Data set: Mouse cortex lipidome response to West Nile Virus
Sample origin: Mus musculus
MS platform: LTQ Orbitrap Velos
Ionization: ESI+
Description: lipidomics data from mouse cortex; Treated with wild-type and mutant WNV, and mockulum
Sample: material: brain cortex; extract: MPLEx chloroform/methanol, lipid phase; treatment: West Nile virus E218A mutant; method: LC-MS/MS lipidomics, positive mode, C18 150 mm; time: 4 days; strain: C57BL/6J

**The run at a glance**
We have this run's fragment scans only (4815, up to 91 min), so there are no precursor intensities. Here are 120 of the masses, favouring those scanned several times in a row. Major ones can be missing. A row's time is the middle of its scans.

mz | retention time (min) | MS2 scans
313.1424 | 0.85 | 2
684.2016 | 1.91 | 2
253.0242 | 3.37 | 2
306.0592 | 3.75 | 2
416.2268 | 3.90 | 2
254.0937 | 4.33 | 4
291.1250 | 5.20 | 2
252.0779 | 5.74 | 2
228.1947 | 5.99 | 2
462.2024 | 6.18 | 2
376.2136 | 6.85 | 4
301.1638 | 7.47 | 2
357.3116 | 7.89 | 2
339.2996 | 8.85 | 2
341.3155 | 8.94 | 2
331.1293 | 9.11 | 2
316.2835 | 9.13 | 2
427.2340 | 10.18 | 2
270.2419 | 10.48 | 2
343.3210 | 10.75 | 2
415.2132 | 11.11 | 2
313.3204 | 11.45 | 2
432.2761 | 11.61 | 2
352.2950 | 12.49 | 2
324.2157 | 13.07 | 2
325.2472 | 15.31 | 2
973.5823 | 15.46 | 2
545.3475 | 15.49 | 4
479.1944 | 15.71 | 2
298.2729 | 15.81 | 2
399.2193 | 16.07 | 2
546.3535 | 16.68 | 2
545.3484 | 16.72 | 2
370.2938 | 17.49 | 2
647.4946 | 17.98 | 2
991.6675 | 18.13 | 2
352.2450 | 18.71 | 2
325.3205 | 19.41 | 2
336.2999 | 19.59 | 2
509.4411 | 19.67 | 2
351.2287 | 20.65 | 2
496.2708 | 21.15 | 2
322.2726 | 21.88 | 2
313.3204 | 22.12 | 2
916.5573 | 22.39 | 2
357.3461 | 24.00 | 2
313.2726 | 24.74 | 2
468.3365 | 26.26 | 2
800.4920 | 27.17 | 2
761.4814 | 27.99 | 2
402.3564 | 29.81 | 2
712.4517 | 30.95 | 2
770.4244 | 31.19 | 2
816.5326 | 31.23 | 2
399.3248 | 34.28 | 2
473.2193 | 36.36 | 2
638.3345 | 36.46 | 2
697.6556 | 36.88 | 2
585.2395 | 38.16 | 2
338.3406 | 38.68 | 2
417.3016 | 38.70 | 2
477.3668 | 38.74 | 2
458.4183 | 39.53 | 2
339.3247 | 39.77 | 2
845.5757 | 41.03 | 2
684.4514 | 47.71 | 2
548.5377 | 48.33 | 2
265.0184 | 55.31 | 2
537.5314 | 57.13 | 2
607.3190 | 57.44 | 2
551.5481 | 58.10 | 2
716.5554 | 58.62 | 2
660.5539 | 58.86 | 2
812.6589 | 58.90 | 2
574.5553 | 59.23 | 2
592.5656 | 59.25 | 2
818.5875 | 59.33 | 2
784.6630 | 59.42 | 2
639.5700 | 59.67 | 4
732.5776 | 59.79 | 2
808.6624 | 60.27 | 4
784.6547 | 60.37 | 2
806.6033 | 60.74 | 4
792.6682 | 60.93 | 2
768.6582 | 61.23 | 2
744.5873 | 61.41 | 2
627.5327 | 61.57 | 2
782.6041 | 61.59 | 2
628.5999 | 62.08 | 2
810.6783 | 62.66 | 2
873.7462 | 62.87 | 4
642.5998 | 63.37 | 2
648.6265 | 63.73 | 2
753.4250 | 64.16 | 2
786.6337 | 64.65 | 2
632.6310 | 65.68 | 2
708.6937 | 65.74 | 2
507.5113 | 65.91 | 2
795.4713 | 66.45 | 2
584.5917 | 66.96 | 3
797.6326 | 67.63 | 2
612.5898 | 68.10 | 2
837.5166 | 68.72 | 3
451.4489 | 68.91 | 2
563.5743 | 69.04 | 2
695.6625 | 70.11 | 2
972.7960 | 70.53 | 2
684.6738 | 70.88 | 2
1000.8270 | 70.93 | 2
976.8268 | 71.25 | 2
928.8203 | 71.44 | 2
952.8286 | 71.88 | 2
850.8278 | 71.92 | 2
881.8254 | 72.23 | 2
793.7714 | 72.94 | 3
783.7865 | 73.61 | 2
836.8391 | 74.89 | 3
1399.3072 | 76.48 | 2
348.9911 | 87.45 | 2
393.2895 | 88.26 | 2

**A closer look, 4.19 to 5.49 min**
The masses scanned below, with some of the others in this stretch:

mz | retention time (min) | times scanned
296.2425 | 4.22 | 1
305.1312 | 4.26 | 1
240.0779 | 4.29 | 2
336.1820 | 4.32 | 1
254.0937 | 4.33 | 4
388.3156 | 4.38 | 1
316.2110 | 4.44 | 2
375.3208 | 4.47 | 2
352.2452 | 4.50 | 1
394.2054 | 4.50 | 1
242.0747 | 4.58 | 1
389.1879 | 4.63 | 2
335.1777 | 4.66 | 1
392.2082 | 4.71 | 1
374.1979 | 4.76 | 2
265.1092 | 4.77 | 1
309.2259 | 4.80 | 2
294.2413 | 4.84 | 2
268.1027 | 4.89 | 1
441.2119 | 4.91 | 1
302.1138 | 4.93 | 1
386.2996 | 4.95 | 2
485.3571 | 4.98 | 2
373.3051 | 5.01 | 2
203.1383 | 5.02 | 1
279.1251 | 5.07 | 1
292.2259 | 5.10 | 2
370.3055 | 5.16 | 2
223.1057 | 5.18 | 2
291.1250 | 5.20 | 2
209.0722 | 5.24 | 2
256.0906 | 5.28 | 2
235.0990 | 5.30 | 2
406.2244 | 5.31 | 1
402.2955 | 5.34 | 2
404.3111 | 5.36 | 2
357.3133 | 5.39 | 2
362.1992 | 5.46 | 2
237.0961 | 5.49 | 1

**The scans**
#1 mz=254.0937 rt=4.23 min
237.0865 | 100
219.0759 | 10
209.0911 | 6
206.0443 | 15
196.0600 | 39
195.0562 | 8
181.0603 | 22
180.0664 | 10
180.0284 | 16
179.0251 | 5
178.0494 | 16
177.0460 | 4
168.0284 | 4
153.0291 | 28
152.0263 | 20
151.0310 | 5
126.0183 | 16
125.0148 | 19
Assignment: Composition C13H17ClNO2+; not identified further. This scan alone may not settle the call. Much of the strong signal is not assigned to this ion.

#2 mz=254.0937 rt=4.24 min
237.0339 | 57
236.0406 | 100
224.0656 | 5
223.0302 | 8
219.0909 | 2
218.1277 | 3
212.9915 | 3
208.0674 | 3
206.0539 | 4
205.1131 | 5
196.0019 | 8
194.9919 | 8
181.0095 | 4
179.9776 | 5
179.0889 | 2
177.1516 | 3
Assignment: Composition C13H17ClNO2+; not identified further. This scan alone may not settle the call. Much of the strong signal is not assigned to this ion.

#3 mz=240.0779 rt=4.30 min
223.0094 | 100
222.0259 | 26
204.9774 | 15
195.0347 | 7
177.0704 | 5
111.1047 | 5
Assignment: Composition C12H15ClNO2+; not identified further. This scan alone may not settle the call. Much of the strong signal is not assigned to this ion.

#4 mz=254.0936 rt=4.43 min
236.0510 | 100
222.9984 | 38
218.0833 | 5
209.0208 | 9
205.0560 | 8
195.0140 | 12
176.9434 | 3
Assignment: Composition C13H17ClNO2+; not identified further. This scan alone may not settle the call. Much of the strong signal is not assigned to this ion.

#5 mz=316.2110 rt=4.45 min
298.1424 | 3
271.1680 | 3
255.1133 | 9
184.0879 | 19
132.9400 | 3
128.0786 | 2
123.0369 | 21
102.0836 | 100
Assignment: Composition C16H30NO5+; not identified further. This scan alone may not settle the call. Much of the strong signal is not assigned to this ion.

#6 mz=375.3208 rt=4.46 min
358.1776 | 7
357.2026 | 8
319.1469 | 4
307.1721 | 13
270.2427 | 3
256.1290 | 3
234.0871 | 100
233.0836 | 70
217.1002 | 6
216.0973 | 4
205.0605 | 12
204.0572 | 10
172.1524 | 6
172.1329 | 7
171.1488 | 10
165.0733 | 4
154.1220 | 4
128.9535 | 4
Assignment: Low-mass fragments fit 172.1329 C9H18NO2+, 171.1488 C9H19N2O+. Formula: undetermined. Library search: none.

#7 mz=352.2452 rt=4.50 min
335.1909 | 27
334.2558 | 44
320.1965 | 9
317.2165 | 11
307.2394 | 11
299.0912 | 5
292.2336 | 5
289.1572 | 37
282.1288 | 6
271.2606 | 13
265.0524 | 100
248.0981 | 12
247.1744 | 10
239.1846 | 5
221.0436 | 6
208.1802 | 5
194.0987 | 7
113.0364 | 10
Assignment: Tentative composition C18H35NNaO4+. Another ion of the same compound would help confirm this.

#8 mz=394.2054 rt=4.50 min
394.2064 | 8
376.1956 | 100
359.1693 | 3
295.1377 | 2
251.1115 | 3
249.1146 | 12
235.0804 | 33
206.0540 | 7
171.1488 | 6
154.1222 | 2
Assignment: Neutral losses: H2O to 376.1956. Low-mass fragments fit 171.1488 C9H19N2O+. Formula: undetermined. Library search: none.

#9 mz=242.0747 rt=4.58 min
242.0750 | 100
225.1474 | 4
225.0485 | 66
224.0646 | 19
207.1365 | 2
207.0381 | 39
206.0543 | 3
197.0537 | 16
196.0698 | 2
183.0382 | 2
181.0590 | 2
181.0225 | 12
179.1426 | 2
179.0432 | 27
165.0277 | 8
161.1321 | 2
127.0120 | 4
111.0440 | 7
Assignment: Tentative composition C12H15ClNO2+. What was isolated is the M+2 isotope of that ion.

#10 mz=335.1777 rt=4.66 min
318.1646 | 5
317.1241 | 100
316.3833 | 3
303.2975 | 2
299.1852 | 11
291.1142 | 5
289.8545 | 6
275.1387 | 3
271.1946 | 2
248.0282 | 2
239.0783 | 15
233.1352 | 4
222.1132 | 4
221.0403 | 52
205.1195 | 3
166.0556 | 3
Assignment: Composition C18H27N2O2S+; not identified further. This scan alone may not settle the call.

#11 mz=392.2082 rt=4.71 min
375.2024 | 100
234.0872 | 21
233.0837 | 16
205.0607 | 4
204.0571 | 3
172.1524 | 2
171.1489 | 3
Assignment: Tentative composition C21H31ClN3O2+. Another ion of the same compound would help confirm this. Much of the strong signal is not assigned to this ion.

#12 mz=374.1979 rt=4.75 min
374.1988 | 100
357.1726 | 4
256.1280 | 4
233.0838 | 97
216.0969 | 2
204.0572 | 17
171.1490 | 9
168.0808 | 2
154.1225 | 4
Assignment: C21H29ClN3O+; most likely C21H28ClN3O as [M+H]+. No structure assigned. Confidence 0.84.
Assigned peaks: 374.1988 C21H29ClN3O+ precursor; 233.0838 C13H14ClN2+ loss of C8H15NO; 204.0572 C12H11ClN+ loss of C9H18N2O; 171.1490 C9H19N2O+

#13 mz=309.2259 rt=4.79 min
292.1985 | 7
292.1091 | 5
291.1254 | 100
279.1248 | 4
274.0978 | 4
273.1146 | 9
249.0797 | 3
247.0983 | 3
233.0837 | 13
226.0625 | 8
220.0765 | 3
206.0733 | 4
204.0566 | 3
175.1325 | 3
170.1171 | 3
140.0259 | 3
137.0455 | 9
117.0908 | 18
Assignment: Low-mass fragments fit 117.0908 C6H13O2+. Formula: undetermined. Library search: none.

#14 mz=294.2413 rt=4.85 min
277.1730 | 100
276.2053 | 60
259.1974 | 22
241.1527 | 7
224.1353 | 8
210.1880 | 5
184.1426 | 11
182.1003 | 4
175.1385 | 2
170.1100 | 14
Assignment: Tentative composition C18H32NO2+. This scan alone may not settle the call. Much of the strong signal is not assigned to this ion.

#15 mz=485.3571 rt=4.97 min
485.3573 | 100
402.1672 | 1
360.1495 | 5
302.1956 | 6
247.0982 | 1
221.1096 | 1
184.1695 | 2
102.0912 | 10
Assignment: C26H49N2O6+; most likely C26H48N2O6 as [M+H]+. No structure assigned. Confidence 0.89.
Ranked candidates for C26H48N2O6 [M+H]+: CC1(C)CC(OC(=O)CCC(=O)OC2CC(C)(C)N(CCO)C(C)(C)C2)CC(C)(C)N1CCO, p=0.49; CCON1C(C)(C)CC(OC(=O)CCC(=O)OC2CC(C)(C)N(OCC)C(C)(C)C2)CC1(C)C, p=0.08; other, p=0.43
Assigned peaks: 485.3573 C26H49N2O6+ precursor; 302.1956 C15H28NO5+ loss of C11H21NO; 184.1695 C11H22NO+; 102.0912 C5H12NO+

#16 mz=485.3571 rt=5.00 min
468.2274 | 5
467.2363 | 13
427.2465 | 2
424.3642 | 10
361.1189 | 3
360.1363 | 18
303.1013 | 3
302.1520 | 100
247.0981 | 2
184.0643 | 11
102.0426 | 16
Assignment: Composition C26H49N2O6+; not identified further. This scan alone may not settle the call. Much of the strong signal is not assigned to this ion.

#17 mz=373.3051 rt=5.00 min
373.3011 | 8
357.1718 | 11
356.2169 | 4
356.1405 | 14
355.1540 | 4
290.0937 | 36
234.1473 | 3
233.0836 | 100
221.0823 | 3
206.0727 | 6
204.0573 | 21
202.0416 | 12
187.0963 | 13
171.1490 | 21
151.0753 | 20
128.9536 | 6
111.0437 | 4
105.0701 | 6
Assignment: Low-mass fragments fit 171.1490 C9H19N2O+, 105.0701 C8H9+. Formula: undetermined. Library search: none.

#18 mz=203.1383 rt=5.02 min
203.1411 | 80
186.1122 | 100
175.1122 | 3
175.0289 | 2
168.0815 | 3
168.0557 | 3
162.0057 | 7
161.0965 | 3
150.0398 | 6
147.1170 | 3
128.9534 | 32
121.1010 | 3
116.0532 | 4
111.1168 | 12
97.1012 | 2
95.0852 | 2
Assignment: Neutral losses: NH3 to 186.1122. Formula: undetermined. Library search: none.

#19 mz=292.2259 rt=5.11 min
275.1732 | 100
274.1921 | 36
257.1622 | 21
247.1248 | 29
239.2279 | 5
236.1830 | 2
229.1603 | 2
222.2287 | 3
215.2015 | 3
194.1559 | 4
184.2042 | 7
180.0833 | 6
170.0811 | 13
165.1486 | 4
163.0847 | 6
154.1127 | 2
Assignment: Tentative composition C18H30NO2+. Much of the strong signal is not assigned to this ion.

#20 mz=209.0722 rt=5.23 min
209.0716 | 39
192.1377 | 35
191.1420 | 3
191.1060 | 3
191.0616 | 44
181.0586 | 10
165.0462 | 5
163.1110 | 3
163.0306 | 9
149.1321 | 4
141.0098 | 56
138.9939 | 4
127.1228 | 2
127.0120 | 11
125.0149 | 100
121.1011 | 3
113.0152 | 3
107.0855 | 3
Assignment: C12H14ClO+; most likely C12H13ClO as [M+H]+. No structure assigned. Confidence 0.85.
Ranked candidates for C12H13ClO [M+H]+: (2-chlorophenyl)-cyclopentylmethanone, O=C(c1ccccc1Cl)C1CCCC1, p=0.05; 2-(2-chlorophenyl)cyclohexan-1-one, O=C1CCCCC1c1ccccc1Cl, p=0.03; (4-chlorophenyl)-cyclopentylmethanone, O=C(c1ccc(Cl)cc1)C1CCCC1, p=0.03; other, p=0.89
Assigned peaks: 209.0716 C12H14ClO+ precursor; 191.0616 C12H12Cl+ loss of H2O; 165.0462 C10H10Cl+ loss of C2H4O; 163.0306 C10H8Cl+ loss of C2H6O; 141.0098 C7H6ClO+ loss of C5H8; 138.9939 C7H4ClO+ loss of C5H10; 125.0149 C7H6Cl+ loss of C5H8O

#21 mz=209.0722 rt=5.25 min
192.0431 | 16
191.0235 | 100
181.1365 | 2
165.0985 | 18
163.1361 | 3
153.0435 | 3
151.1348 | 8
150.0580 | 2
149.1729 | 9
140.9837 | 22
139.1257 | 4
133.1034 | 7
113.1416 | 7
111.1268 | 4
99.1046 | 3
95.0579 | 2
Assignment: Composition C12H14ClO+; not identified further. This scan alone may not settle the call. Much of the strong signal is not assigned to this ion.

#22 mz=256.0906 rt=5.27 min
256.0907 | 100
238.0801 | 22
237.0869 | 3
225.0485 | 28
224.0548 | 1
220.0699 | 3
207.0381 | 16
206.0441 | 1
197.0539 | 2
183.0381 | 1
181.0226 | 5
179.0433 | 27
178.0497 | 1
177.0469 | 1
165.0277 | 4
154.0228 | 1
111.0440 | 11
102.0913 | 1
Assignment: Neutral losses: H2O to 238.0801, CH5N to 225.0485, 2 H2O to 220.0699, C3H9NO2 to 165.0277. Formula: undetermined. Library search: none.

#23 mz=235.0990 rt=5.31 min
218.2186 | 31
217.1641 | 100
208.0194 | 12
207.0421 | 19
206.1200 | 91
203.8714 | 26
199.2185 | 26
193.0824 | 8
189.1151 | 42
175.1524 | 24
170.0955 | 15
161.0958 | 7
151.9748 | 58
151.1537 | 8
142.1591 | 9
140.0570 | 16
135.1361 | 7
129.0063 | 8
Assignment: Low-mass fragments fit 170.0955 C12H12N+. Formula: undetermined. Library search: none.

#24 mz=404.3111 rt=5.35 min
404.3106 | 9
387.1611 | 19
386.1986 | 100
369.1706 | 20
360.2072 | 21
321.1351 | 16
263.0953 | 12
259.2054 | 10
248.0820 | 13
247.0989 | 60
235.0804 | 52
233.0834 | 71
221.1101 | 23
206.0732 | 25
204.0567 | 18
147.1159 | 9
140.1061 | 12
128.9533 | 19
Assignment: Low-mass fragments fit 147.1159 C11H15+. Formula: undetermined. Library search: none.

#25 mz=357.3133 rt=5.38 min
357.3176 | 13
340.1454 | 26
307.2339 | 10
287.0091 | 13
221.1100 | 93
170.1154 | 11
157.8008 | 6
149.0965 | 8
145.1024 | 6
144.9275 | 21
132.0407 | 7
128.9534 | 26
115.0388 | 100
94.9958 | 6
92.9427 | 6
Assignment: Low-mass fragments fit 149.0965 C10H13O+, 115.0388 C5H7O3+. Formula: undetermined. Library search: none.

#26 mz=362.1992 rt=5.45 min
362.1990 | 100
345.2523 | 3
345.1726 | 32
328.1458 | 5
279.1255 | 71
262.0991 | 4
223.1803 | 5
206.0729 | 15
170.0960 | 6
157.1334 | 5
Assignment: Neutral losses: NH3 to 345.1726. Low-mass fragments fit 170.0960 C12H12N+, 157.1334 C8H17N2O+. Candidate ion formulas, none certain: C20H29ClN3O+ 0.29. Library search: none.

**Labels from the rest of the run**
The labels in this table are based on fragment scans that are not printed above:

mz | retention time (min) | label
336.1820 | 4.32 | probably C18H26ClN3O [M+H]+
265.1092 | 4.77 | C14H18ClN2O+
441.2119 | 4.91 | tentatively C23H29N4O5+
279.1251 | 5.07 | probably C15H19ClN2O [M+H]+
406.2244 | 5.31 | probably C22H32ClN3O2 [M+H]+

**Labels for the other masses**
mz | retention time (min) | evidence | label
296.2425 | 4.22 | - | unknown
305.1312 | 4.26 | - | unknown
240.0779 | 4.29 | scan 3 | probably C12H15ClNO2+ (the spectrum may be mixed)
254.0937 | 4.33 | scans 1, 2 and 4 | probably C13H17ClNO2+ (the spectrum may be mixed)
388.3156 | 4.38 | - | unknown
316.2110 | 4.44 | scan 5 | probably C16H30NO5+ (the spectrum may be mixed)
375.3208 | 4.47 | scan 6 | unknown
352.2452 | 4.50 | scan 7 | tentatively C18H35NNaO4+
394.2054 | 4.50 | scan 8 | unknown
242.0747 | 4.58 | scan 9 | perhaps an isotope peak of C12H15ClNO2+
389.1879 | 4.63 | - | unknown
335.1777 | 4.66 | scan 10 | probably C18H27N2O2S+
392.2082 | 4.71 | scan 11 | tentatively C21H31ClN3O2+ (the spectrum may be mixed)
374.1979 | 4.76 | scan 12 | probably C21H28ClN3O [M+H]+
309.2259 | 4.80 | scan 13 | unknown
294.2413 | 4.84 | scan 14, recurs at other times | tentatively C18H32NO2+ (the spectrum may be mixed) (perhaps background, or a peak's tail)
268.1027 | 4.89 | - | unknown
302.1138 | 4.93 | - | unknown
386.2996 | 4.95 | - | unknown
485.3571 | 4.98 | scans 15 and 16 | probably C26H48N2O6 [M+H]+
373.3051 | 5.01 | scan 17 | unknown
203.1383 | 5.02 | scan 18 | unknown
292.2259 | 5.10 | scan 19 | tentatively C18H30NO2+ (the spectrum may be mixed)
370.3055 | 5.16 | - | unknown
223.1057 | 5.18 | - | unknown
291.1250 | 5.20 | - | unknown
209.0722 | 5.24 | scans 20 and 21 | probably C12H13ClO [M+H]+
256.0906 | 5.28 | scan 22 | unknown
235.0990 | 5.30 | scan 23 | unknown
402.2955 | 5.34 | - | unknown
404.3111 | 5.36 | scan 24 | unknown
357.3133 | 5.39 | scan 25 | unknown
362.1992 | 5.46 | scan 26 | unknown
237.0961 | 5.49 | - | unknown